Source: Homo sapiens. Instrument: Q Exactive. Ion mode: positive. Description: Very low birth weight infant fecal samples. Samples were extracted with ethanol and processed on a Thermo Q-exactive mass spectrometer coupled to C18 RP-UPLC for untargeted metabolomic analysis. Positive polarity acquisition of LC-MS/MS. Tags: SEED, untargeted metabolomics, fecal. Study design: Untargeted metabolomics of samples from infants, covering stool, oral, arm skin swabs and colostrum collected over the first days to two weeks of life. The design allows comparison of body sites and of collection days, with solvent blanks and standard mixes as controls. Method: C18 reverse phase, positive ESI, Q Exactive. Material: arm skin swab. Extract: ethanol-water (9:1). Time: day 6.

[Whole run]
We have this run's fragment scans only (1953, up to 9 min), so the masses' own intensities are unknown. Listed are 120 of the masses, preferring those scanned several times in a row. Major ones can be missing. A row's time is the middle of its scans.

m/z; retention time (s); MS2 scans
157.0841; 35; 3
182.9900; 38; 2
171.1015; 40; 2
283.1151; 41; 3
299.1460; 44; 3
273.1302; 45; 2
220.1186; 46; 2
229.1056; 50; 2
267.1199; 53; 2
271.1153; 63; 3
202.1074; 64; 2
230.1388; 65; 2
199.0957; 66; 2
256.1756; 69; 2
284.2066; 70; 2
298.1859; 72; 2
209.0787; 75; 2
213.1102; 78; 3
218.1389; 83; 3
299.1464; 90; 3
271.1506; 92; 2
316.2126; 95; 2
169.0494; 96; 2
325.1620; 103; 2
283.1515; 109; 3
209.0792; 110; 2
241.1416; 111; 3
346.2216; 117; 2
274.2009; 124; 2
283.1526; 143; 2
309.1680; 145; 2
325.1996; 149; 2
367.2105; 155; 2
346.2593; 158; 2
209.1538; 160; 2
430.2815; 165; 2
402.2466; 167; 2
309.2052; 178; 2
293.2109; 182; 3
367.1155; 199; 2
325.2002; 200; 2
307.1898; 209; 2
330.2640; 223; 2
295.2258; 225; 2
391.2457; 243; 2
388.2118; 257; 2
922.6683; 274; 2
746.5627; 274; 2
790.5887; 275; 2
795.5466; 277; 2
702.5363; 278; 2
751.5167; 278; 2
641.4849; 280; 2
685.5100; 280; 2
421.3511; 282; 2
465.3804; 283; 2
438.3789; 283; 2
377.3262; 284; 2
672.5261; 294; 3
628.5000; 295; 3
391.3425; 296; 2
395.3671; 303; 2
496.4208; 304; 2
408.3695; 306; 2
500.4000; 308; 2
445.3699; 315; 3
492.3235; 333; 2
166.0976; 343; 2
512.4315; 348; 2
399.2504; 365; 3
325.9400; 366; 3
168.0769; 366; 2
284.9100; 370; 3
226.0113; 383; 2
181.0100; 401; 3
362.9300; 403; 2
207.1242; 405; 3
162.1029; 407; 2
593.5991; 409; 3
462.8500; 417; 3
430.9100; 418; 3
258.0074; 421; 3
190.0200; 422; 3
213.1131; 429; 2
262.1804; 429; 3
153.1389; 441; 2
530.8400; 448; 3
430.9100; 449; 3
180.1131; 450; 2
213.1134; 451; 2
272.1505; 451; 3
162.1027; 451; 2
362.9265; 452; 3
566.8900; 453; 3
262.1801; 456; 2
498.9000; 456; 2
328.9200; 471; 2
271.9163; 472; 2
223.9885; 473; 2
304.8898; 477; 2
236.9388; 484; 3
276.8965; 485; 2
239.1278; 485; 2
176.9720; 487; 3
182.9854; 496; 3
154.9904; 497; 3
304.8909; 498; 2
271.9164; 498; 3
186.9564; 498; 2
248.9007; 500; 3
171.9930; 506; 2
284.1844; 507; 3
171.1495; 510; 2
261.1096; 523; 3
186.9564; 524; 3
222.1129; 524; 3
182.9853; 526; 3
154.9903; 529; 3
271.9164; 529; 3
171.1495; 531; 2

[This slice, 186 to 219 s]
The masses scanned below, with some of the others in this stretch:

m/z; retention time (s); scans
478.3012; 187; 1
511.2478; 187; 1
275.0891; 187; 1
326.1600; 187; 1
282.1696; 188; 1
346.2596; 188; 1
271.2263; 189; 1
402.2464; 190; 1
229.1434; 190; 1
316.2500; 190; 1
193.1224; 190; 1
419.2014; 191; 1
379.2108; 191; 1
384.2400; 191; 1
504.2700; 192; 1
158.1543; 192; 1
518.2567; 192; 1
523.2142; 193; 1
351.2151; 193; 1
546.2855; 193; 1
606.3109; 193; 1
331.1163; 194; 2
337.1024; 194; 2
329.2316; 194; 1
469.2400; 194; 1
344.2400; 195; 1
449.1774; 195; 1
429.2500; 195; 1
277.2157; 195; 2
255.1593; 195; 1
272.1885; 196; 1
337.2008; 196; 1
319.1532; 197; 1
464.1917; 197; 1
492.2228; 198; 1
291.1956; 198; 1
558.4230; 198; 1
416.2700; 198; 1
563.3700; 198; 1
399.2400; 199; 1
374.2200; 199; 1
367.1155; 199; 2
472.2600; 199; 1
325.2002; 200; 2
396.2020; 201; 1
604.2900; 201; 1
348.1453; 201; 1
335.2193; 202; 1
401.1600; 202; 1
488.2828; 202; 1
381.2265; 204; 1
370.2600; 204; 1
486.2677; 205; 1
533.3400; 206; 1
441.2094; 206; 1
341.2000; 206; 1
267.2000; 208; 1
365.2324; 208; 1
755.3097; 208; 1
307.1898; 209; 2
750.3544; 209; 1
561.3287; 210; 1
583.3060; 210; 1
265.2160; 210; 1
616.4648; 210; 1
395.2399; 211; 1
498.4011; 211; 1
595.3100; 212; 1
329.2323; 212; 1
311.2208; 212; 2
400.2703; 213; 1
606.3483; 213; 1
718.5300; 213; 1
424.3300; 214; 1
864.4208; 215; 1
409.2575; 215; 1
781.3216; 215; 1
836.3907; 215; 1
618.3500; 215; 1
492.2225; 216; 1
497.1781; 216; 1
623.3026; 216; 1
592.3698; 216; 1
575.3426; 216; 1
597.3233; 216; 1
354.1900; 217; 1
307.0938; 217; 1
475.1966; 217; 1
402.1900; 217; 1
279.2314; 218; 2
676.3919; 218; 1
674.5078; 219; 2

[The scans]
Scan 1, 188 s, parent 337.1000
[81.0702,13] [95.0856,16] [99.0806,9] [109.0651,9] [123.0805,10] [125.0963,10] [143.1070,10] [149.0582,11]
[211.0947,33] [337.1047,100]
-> By mass alone: 95.0856 C7H11+, 81.0702 C6H9+. No formula scored well. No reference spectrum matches.

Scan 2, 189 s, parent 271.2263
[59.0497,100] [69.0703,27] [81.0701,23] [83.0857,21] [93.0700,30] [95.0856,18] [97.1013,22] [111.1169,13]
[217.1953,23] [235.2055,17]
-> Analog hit: FA 18:2;O | [M+H]+ | delta -26.0157 | -C2H2. 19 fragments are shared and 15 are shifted. Ion C16H31O3+, neutral C16H30O3. The link is tentative.
Peaks:
m/z 59.0497 C3H7O+
m/z 69.0703 C5H9+
m/z 81.0701 C6H9+
m/z 83.0857 C6H11+
m/z 93.0700 C7H9+
m/z 95.0856 C7H11+
m/z 97.1013 C7H13+
m/z 111.1169 C8H15+
m/z 217.1953 C16H25+ loss of 3 H2O
m/z 235.2055 C16H27O+ loss of 2 H2O

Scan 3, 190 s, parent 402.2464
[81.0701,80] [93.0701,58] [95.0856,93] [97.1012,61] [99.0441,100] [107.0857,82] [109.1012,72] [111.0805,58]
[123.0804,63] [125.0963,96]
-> Tentative composition C20H36NO7+. This ion alone may not settle the call.
Peaks:
m/z 81.0701 C6H9+
m/z 93.0701 C7H9+
m/z 95.0856 C7H11+
m/z 97.1012 C7H13+
m/z 99.0441 C5H7O2+
m/z 107.0857 C8H11+
m/z 109.1012 C8H13+
m/z 111.0805 C7H11O+
m/z 123.0804 C8H11O+
m/z 125.0963 C8H13O+

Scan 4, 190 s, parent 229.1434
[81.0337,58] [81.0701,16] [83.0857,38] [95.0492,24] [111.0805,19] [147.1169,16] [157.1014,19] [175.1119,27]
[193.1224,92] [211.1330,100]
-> Ion formula C12H21O4+; adduct and structure open.
Peaks:
m/z 81.0337 C5H5O+
m/z 81.0701 C6H9+
m/z 83.0857 C6H11+
m/z 95.0492 C6H7O+
m/z 111.0805 C7H11O+
m/z 147.1169 C11H15+
m/z 157.1014 C12H13+
m/z 175.1119 C12H15O+ loss of 3 H2O
m/z 193.1224 C12H17O2+ loss of 2 H2O
m/z 211.1330 C12H19O3+ loss of H2O

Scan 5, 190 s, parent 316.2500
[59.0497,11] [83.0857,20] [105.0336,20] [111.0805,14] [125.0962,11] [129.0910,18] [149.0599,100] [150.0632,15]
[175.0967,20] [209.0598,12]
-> Tentative composition C17H34NO4+. This scan alone may not settle the call.
Peaks:
m/z 59.0497 C3H7O+
m/z 83.0857 C6H11+
m/z 105.0336 C7H5O+
m/z 111.0805 C7H11O+
m/z 125.0962 C8H13O+
m/z 129.0910 C7H13O2+
m/z 149.0599 C9H9O2+
m/z 175.0967 C8H15O4+

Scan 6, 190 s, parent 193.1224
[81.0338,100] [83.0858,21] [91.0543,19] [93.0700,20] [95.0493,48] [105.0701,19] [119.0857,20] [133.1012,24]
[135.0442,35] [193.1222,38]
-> Ion formula C12H17O2+; adduct and structure open.
Peaks:
m/z 81.0338 C5H5O+
m/z 83.0858 C6H11+
m/z 91.0543 C7H7+
m/z 93.0700 C7H9+
m/z 95.0493 C6H7O+ loss of C6H10O
m/z 105.0701 C8H9+ loss of C4H8O2
m/z 119.0857 C9H11+ loss of C3H6O2
m/z 133.1012 C10H13+ loss of C2H4O2
m/z 135.0442 C8H7O2+ loss of C4H10
m/z 193.1222 C12H17O2+ (precursor)

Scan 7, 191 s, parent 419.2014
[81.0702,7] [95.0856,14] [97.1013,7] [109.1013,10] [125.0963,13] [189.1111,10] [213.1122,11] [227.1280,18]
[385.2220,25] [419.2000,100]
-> By mass alone: 109.1013 C8H13+, 97.1013 C7H13+, 95.0856 C7H11+, 81.0702 C6H9+. No formula scored well. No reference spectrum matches.

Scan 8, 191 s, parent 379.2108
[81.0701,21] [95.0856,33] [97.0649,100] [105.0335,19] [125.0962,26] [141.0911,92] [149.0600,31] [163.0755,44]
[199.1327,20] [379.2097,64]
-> Likely formula C21H30O6 ([M+H]+, ion C21H31O6+).
Peaks:
m/z 81.0701 C6H9+
m/z 95.0856 C7H11+
m/z 97.0649 C6H9O+
m/z 105.0335 C7H5O+
m/z 125.0962 C8H13O+
m/z 141.0911 C8H13O2+
m/z 149.0600 C9H9O2+
m/z 163.0755 C10H11O2+
m/z 199.1327 C11H19O3+
m/z 379.2097 C21H31O6+ (precursor)

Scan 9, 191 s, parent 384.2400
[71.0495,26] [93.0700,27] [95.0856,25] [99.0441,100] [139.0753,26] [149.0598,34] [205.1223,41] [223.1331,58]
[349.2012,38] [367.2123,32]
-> Precursor loses NH3 to 367.2123. Ranked ion formulas (unconfirmed): C20H34NO6+, score 0.56. If right, neutral C20H30O6, [M+NH4]+. If C20H34NO6+: assigned product ions: 367.2123 C20H31O6+, 349.2012 C20H29O5+, 223.1331 C13H19O3+, 205.1223 C13H17O2+, 149.0598 C9H9O2+, 139.0753 C8H11O2+, 99.0441 C5H7O2+, 95.0856 C7H11+, 93.0700 C7H9+, 71.0495 C4H7O+. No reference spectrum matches.

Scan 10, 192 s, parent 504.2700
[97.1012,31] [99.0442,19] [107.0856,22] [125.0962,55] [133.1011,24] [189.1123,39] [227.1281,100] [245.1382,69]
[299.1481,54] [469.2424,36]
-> By mass alone: 133.1011 C10H13+, 107.0856 C8H11+, 97.1012 C7H13+. Ranked ion formulas (unconfirmed): C26H38N3O7+, score 0.17. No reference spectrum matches.

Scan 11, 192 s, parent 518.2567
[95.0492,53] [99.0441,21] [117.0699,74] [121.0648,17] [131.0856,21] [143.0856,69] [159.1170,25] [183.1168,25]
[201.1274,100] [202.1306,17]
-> Likely formula C24H36O11 ([M+NH4]+, ion C24H40NO11+).
Peaks:
m/z 95.0492 C6H7O+
m/z 99.0441 C5H7O2+
m/z 117.0699 C9H9+
m/z 121.0648 C8H9O+
m/z 131.0856 C10H11+
m/z 143.0856 C11H11+
m/z 159.1170 C12H15+
m/z 183.1168 C14H15+
m/z 201.1274 C14H17O+

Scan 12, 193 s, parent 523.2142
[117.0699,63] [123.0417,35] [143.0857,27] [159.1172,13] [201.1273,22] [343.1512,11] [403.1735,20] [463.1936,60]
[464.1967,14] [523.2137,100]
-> Appears at about the same time as scan 11, and together they fit one molecule, C24H36O11, as [M+NH4]+ there and [M+Na]+ here. So this ion is probably C24H36NaO11+.
Peaks:
m/z 117.0699 C9H9+
m/z 123.0417 C5H8NaO2+
m/z 143.0857 C11H11+
m/z 159.1172 C12H15+
m/z 201.1273 C14H17O+
m/z 343.1512 C18H24NaO5+
m/z 463.1936 C22H32NaO9+ loss of C2H4O2
m/z 523.2137 C24H36NaO11+ (precursor)

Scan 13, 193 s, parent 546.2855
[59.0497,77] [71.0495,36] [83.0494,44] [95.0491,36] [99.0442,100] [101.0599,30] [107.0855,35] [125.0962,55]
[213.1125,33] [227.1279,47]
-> Tentative composition C24H45NNaO11+. This ion alone may not settle the call.
Peaks:
m/z 59.0497 C3H7O+
m/z 71.0495 C4H7O+
m/z 83.0494 C5H7O+
m/z 95.0491 C6H7O+
m/z 99.0442 C5H7O2+
m/z 101.0599 C5H9O2+
m/z 107.0855 C8H11+
m/z 125.0962 C8H13O+
m/z 213.1125 C11H17O4+
m/z 227.1279 C12H19O4+

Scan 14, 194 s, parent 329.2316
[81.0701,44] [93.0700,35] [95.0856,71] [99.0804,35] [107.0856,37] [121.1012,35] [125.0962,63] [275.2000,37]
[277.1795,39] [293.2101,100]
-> Ion formula C18H33O5+; adduct and structure open.
Peaks:
m/z 81.0701 C6H9+
m/z 93.0700 C7H9+
m/z 95.0856 C7H11+
m/z 99.0804 C6H11O+
m/z 107.0856 C8H11+
m/z 121.1012 C9H13+
m/z 125.0962 C8H13O+
m/z 275.2000 C18H27O2+ loss of 3 H2O
m/z 277.1795 C17H25O3+
m/z 293.2101 C18H29O3+ loss of 2 H2O

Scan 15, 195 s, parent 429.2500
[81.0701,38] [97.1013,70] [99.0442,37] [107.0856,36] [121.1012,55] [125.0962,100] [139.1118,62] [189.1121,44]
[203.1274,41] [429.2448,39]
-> Ion formula C22H37O8+; adduct and structure open.
Peaks:
m/z 81.0701 C6H9+
m/z 97.1013 C7H13+
m/z 99.0442 C5H7O2+
m/z 107.0856 C8H11+
m/z 121.1012 C9H13+
m/z 125.0962 C8H13O+
m/z 139.1118 C9H15O+
m/z 189.1121 C9H17O4+
m/z 203.1274 C10H19O4+
m/z 429.2448 C22H37O8+ (precursor)

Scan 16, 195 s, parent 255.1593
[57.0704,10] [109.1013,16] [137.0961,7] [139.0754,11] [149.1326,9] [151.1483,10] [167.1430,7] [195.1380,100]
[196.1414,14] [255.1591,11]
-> Ion formula C14H23O4+; adduct and structure open.
Peaks:
m/z 57.0704 C4H9+
m/z 109.1013 C8H13+
m/z 137.0961 C9H13O+
m/z 139.0754 C8H11O2+
m/z 149.1326 C11H17+
m/z 151.1483 C11H19+
m/z 167.1430 C11H19O+ loss of C3H4O3
m/z 195.1380 C12H19O2+ loss of C2H4O2
m/z 255.1591 C14H23O4+ (precursor)

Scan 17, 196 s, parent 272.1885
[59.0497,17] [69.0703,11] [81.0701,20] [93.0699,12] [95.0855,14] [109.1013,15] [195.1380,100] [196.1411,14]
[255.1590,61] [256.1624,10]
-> By mass alone: 109.1013 C8H13+, 95.0855 C7H11+, 93.0699 C7H9+, 81.0701 C6H9+, 69.0703 C5H9+, 59.0497 C3H7O+. No formula scored well. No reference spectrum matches.

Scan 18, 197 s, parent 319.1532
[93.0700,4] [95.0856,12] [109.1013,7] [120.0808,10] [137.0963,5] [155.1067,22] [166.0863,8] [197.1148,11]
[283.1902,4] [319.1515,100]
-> By mass alone: 120.0808 C8H10N+, 109.1013 C8H13+, 95.0856 C7H11+, 93.0700 C7H9+. No formula scored well. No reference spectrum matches.

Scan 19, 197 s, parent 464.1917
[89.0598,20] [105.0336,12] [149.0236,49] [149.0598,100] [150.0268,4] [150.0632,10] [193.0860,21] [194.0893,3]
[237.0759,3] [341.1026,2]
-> Likely formula C23H26O9 ([M+NH4]+, ion C23H30NO9+).
Peaks:
m/z 89.0598 C4H9O2+
m/z 105.0336 C7H5O+
m/z 149.0236 C8H5O3+
m/z 149.0598 C9H9O2+
m/z 193.0860 C11H13O3+
Chance of each structure for C23H26O9 [M+NH4]+:
O=C(OCCOCCOC(=O)c1ccccc1C(=O)OCCOCCO)c1ccccc1 (in silico), p=0.23
other, p=0.77

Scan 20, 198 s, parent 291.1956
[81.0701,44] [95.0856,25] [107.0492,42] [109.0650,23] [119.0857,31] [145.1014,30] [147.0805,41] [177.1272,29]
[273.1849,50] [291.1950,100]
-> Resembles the [M+H-H2O]+ spectrum of FA 18:3;O2 (m/z 293.2111); the precursor differs by -H2. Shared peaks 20, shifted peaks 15. That gives C18H27O3+. The formula is firmer than the structure.
Peaks:
m/z 81.0701 C6H9+
m/z 95.0856 C7H11+
m/z 107.0492 C7H7O+
m/z 109.0650 C7H9O+
m/z 119.0857 C9H11+
m/z 145.1014 C11H13+
m/z 147.0805 C10H11O+
m/z 177.1272 C12H17O+
m/z 273.1849 C18H25O2+ loss of H2O
m/z 291.1950 C18H27O3+ (precursor)

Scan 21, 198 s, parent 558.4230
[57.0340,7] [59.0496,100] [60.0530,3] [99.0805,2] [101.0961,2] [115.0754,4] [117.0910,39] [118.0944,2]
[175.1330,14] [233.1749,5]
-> C27H56O10, seen as [M+NH4]+; assigned to PPG (9), CC(O)COC(C)COC(C)COC(C)COC(C)COC(C)COC(C)COC(C)COC(C)CO.
Peaks:
m/z 57.0340 C3H5O+
m/z 59.0496 C3H7O+
m/z 117.0910 C6H13O2+
m/z 175.1330 C9H19O3+
m/z 233.1749 C12H25O4+
Chance of each structure for C27H56O10 [M+NH4]+:
PPG (9), CC(O)COC(C)COC(C)COC(C)COC(C)COC(C)COC(C)COC(C)COC(C)CO, p=0.97
other, p=0.03

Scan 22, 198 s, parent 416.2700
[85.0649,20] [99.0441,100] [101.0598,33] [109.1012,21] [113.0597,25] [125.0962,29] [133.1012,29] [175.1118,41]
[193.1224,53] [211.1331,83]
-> By mass alone: 133.1012 C10H13+, 109.1012 C8H13+. No formula scored well. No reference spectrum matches.

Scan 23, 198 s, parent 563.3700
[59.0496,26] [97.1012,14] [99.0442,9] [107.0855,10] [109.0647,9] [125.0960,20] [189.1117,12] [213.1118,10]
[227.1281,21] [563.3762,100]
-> By mass alone: 107.0855 C8H11+, 97.1012 C7H13+, 59.0496 C3H7O+. Ranked ion formulas (unconfirmed): C31H51N2O7+, score 0.27. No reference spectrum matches.

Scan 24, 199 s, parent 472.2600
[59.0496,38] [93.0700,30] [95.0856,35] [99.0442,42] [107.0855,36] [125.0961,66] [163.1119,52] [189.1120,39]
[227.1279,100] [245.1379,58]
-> By mass alone: 107.0855 C8H11+, 95.0856 C7H11+, 93.0700 C7H9+, 59.0496 C3H7O+. No formula scored well. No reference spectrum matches.

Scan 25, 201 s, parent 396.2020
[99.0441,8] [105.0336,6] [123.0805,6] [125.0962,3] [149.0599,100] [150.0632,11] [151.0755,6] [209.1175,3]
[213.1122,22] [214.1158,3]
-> Likely formula C20H26O7 ([M+NH4]+, ion C20H30NO7+).
Peaks:
m/z 99.0441 C5H7O2+
m/z 105.0336 C7H5O+
m/z 123.0805 C8H11O+
m/z 149.0599 C9H9O2+
m/z 151.0755 C9H11O2+
m/z 213.1122 C11H17O4+

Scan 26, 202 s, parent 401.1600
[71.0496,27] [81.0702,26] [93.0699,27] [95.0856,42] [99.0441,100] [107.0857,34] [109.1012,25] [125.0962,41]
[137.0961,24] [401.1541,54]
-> Elutes with scan 25, and the two masses fit one molecule, C20H26O7, as [M+NH4]+ there and [M+Na]+ here. Going by this scan only: Ranked ion formulas (unconfirmed): C22H25O7+, score 0.63. If right, neutral C22H24O7, [M+H]+. If C22H25O7+: assigned product ions: 137.0961 C9H13O+, 125.0962 C8H13O+, 109.1012 C8H13+, 107.0857 C8H11+, 99.0441 C5H7O2+, 95.0856 C7H11+, 93.0699 C7H9+, 81.0702 C6H9+, 71.0496 C4H7O+. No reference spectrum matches.

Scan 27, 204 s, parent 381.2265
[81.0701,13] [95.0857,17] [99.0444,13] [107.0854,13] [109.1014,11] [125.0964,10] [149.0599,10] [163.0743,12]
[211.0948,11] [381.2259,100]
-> Tentative composition C21H33O6+.
Peaks:
m/z 81.0701 C6H9+
m/z 95.0857 C7H11+
m/z 99.0444 C5H7O2+
m/z 107.0854 C8H11+
m/z 109.1014 C8H13+
m/z 125.0964 C8H13O+
m/z 149.0599 C9H9O2+
m/z 381.2259 C21H33O6+ (precursor)

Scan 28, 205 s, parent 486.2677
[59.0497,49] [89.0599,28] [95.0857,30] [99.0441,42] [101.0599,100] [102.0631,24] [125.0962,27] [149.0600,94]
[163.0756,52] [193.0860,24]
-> By mass alone: 95.0857 C7H11+, 89.0599 C4H9O2+, 59.0497 C3H7O+. No formula scored well. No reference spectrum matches.

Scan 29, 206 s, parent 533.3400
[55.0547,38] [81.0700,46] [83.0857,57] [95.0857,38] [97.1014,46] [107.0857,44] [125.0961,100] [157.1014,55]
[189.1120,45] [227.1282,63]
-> By mass alone: 157.1014 C12H13+, 107.0857 C8H11+, 97.1014 C7H13+, 95.0857 C7H11+, 83.0857 C6H11+, 81.0700 C6H9+, 55.0547 C4H7+. Ranked ion formulas (unconfirmed): C31H50O5P+, score 0.10. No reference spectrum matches.

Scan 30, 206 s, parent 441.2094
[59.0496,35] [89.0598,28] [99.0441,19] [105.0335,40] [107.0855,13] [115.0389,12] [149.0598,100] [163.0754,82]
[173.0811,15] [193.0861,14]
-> Tentative composition C22H33O9+.
Peaks:
m/z 59.0496 C3H7O+
m/z 89.0598 C4H9O2+
m/z 99.0441 C5H7O2+
m/z 105.0335 C7H5O+
m/z 107.0855 C8H11+
m/z 115.0389 C5H7O3+
m/z 149.0598 C9H9O2+
m/z 163.0754 C10H11O2+
m/z 173.0811 C8H13O4+
m/z 193.0861 C11H13O3+

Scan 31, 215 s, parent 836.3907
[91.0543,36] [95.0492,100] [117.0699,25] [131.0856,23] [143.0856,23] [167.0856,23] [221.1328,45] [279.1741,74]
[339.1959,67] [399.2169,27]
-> By mass alone: 143.0856 C11H11+, 131.0856 C10H11+, 117.0699 C9H9+, 91.0543 C7H7+. No formula scored well. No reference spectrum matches.

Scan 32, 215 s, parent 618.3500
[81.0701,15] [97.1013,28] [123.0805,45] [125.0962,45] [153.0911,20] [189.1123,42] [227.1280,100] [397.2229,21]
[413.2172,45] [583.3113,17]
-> Precursor loses H2O + NH3 to 583.3113. By mass alone: 97.1013 C7H13+, 81.0701 C6H9+. Ranked ion formulas (unconfirmed): C30H52NO12+, score 0.22. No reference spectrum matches.

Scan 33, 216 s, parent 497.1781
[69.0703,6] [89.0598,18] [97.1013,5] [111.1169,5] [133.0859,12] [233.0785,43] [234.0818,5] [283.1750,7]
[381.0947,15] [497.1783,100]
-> Likely formula C25H30O9 ([M+Na]+, ion C25H30NaO9+). This scan alone may not settle the call.
Peaks:
m/z 69.0703 C5H9+
m/z 89.0598 C4H9O2+
m/z 97.1013 C7H13+
m/z 111.1169 C8H15+
m/z 133.0859 C6H13O3+
m/z 233.0785 C11H14NaO4+
m/z 381.0947 C19H18NaO7+
m/z 497.1783 C25H30NaO9+ (precursor)

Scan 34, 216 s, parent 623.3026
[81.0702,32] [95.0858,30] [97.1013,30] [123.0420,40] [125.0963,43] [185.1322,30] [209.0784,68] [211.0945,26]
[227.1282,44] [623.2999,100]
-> Tentative composition C30H48NaO12+. This ion alone may not settle the call.
Peaks:
m/z 81.0702 C6H9+
m/z 95.0858 C7H11+
m/z 97.1013 C7H13+
m/z 123.0420 C5H8NaO2+
m/z 125.0963 C8H13O+
m/z 185.1322 C14H17+
m/z 209.0784 C9H14NaO4+
m/z 211.0945 C9H16NaO4+
m/z 227.1282 C12H19O4+
m/z 623.2999 C30H48NaO12+ (precursor)

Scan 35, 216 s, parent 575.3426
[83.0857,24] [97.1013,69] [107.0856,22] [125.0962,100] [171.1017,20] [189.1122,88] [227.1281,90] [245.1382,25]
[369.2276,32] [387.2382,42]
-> Tentative composition C29H51O11+.
Peaks:
m/z 83.0857 C6H11+
m/z 97.1013 C7H13+
m/z 107.0856 C8H11+
m/z 125.0962 C8H13O+
m/z 171.1017 C9H15O3+
m/z 189.1122 C9H17O4+
m/z 227.1281 C12H19O4+
m/z 245.1382 C12H21O5+
m/z 369.2276 C20H33O6+
m/z 387.2382 C20H35O7+

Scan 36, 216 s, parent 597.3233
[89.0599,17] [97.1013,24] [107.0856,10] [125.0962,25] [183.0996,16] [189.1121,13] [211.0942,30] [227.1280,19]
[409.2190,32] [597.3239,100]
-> Tentative composition C29H50NaO11+.
Peaks:
m/z 89.0599 C4H9O2+
m/z 97.1013 C7H13+
m/z 107.0856 C8H11+
m/z 125.0962 C8H13O+
m/z 183.0996 C8H16NaO3+
m/z 189.1121 C9H17O4+
m/z 211.0942 C9H16NaO4+
m/z 227.1280 C12H19O4+
m/z 409.2190 C20H34NaO7+
m/z 597.3239 C29H50NaO11+ (precursor)

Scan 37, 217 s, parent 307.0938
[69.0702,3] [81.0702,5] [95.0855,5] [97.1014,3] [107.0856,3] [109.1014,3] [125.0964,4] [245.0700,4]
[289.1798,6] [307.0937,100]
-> Likely formula C17H16O4 ([M+Na]+, ion C17H16NaO4+).
Peaks:
m/z 69.0702 C5H9+
m/z 81.0702 C6H9+
m/z 95.0855 C7H11+
m/z 107.0856 C8H11+
m/z 307.0937 C17H16NaO4+ (precursor)

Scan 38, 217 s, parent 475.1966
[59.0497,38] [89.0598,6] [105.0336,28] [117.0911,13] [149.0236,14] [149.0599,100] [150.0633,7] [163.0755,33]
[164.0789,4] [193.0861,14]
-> Comes out with scan 33, and together they fit one molecule, C25H30O9, as [M+Na]+ there and [M+H]+ here. [M+H]+ of C25H30O9; a weak lead is O=C(OCCOCCOCCOCCOCCOC(=O)c1ccccc1)C(=O)c1ccccc1 or something close to it.
Peaks:
m/z 59.0497 C3H7O+
m/z 89.0598 C4H9O2+
m/z 105.0336 C7H5O+
m/z 117.0911 C6H13O2+
m/z 149.0236 C8H5O3+
m/z 149.0599 C9H9O2+
m/z 163.0755 C10H11O2+
m/z 193.0861 C11H13O3+
Chance of each structure for C25H30O9 [M+H]+:
O=C(OCCOCCOCCOCCOCCOC(=O)c1ccccc1)C(=O)c1ccccc1, p=0.16
other, p=0.84

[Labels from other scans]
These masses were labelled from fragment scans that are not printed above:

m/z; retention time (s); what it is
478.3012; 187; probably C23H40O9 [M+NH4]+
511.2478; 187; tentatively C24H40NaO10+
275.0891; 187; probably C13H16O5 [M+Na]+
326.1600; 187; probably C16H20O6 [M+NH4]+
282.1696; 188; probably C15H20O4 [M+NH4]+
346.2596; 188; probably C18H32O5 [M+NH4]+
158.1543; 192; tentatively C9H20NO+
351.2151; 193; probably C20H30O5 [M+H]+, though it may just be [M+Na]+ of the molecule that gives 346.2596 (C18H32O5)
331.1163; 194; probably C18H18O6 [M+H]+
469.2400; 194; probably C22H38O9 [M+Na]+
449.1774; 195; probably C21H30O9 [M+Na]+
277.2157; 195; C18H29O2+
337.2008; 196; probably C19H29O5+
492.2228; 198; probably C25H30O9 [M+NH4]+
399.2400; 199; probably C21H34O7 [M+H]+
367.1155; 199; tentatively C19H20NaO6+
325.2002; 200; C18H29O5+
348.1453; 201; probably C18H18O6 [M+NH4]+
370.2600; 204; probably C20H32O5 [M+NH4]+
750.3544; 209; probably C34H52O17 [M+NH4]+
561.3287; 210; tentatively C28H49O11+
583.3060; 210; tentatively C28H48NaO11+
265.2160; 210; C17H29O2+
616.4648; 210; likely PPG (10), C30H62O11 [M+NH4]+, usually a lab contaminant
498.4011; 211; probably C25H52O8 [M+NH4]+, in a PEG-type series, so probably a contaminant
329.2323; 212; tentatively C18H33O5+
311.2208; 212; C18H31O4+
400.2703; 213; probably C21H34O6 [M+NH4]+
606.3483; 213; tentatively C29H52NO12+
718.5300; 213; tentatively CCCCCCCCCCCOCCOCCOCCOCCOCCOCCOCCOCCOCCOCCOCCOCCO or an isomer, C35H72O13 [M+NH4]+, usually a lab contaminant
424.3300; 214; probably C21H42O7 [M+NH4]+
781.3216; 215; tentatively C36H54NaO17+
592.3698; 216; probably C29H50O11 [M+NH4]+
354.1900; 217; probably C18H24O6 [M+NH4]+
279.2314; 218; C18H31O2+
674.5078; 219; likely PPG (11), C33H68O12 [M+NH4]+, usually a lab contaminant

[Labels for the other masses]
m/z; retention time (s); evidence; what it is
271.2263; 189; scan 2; probably C16H30O3 [M+H]+
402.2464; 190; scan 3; tentatively C20H36NO7+
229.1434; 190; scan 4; C12H21O4+
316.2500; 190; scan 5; tentatively C17H34NO4+
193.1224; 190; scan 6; C12H17O2+
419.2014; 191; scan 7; unknown
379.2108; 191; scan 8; probably C21H30O6 [M+H]+
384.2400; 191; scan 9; unknown
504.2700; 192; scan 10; unknown
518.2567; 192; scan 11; probably C24H36O11 [M+NH4]+
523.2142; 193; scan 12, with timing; probably [M+Na]+ of the molecule that gives 518.2567 (C24H36O11)
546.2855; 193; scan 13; tentatively C24H45NNaO11+
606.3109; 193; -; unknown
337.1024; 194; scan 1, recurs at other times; unknown (perhaps background, or a peak's tail)
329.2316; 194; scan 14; C18H33O5+
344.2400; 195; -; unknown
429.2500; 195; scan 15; C22H37O8+
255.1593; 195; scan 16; C14H23O4+
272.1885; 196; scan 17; unknown
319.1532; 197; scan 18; unknown
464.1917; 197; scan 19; probably C23H26O9 [M+NH4]+
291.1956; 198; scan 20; C18H27O3+
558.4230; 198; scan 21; PPG (9), C27H56O10 [M+NH4]+, usually a lab contaminant
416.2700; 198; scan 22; unknown
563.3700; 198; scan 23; unknown
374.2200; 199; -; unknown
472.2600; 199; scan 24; unknown
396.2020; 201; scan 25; probably C20H26O7 [M+NH4]+
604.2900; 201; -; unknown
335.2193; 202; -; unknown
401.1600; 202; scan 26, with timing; probably [M+Na]+ of the molecule that gives 396.2020 (C20H26O7)
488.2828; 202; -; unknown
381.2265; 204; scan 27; tentatively C21H33O6+
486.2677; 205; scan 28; unknown
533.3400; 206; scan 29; unknown
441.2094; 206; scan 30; tentatively C22H33O9+
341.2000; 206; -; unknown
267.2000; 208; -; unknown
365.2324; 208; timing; probably [M+H-H2O]+ of the molecule that gives 400.2703 (C21H34O6)
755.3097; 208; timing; probably [M+Na]+ of the molecule that gives 750.3544 (C34H52O17)
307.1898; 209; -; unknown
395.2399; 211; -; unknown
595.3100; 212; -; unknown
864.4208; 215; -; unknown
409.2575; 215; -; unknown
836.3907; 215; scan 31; unknown
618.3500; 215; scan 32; unknown
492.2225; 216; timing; probably [M+NH4]+ of the molecule that gives 475.1966 (C25H30O9), usually a lab contaminant
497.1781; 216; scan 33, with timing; probably [M+Na]+ of the molecule that gives 475.1966 (C25H30O9), usually a lab contaminant
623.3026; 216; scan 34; tentatively C30H48NaO12+
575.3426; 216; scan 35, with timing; probably [M+H]+ of the molecule that gives 592.3698 (C29H50O11)
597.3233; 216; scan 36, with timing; probably [M+Na]+ of the molecule that gives 592.3698 (C29H50O11)
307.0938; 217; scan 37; probably C17H16O4 [M+Na]+
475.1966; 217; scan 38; tentatively O=C(OCCOCCOCCOCCOCCOC(=O)c1ccccc1)C(=O)c1ccccc1 or an isomer, C25H30O9 [M+H]+, usually a lab contaminant
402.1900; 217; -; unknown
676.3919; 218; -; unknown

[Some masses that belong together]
- At 192 s, 2 masses probably come from one molecule, C24H36O11: 518.2567 [M+NH4]+ and 523.2142 [M+Na]+.
- At 201 s, 2 masses probably come from one molecule, C20H26O7: 396.2020 [M+NH4]+ and 401.1600 [M+Na]+.
- At 209 s, 2 masses probably come from one molecule, C34H52O17: 750.3544 [M+NH4]+ and 755.3097 [M+Na]+.
- At 213 s, 2 masses probably come from one molecule, C21H34O6: 400.2703 [M+NH4]+ and 365.2324 [M+H-H2O]+.
- At 216 s, 3 masses probably come from one molecule, C29H50O11: 592.3698 [M+NH4]+, 575.3426 [M+H]+ and 597.3233 [M+Na]+.
- At 217 s, 3 masses probably come from one molecule, tentatively O=C(OCCOCCOCCOCCOCCOC(=O)c1ccccc1)C(=O)c1ccccc1 or an isomer (C25H30O9), usually a lab contaminant: 475.1966 [M+H]+, 497.1781 [M+Na]+ and 492.2225 [M+NH4]+.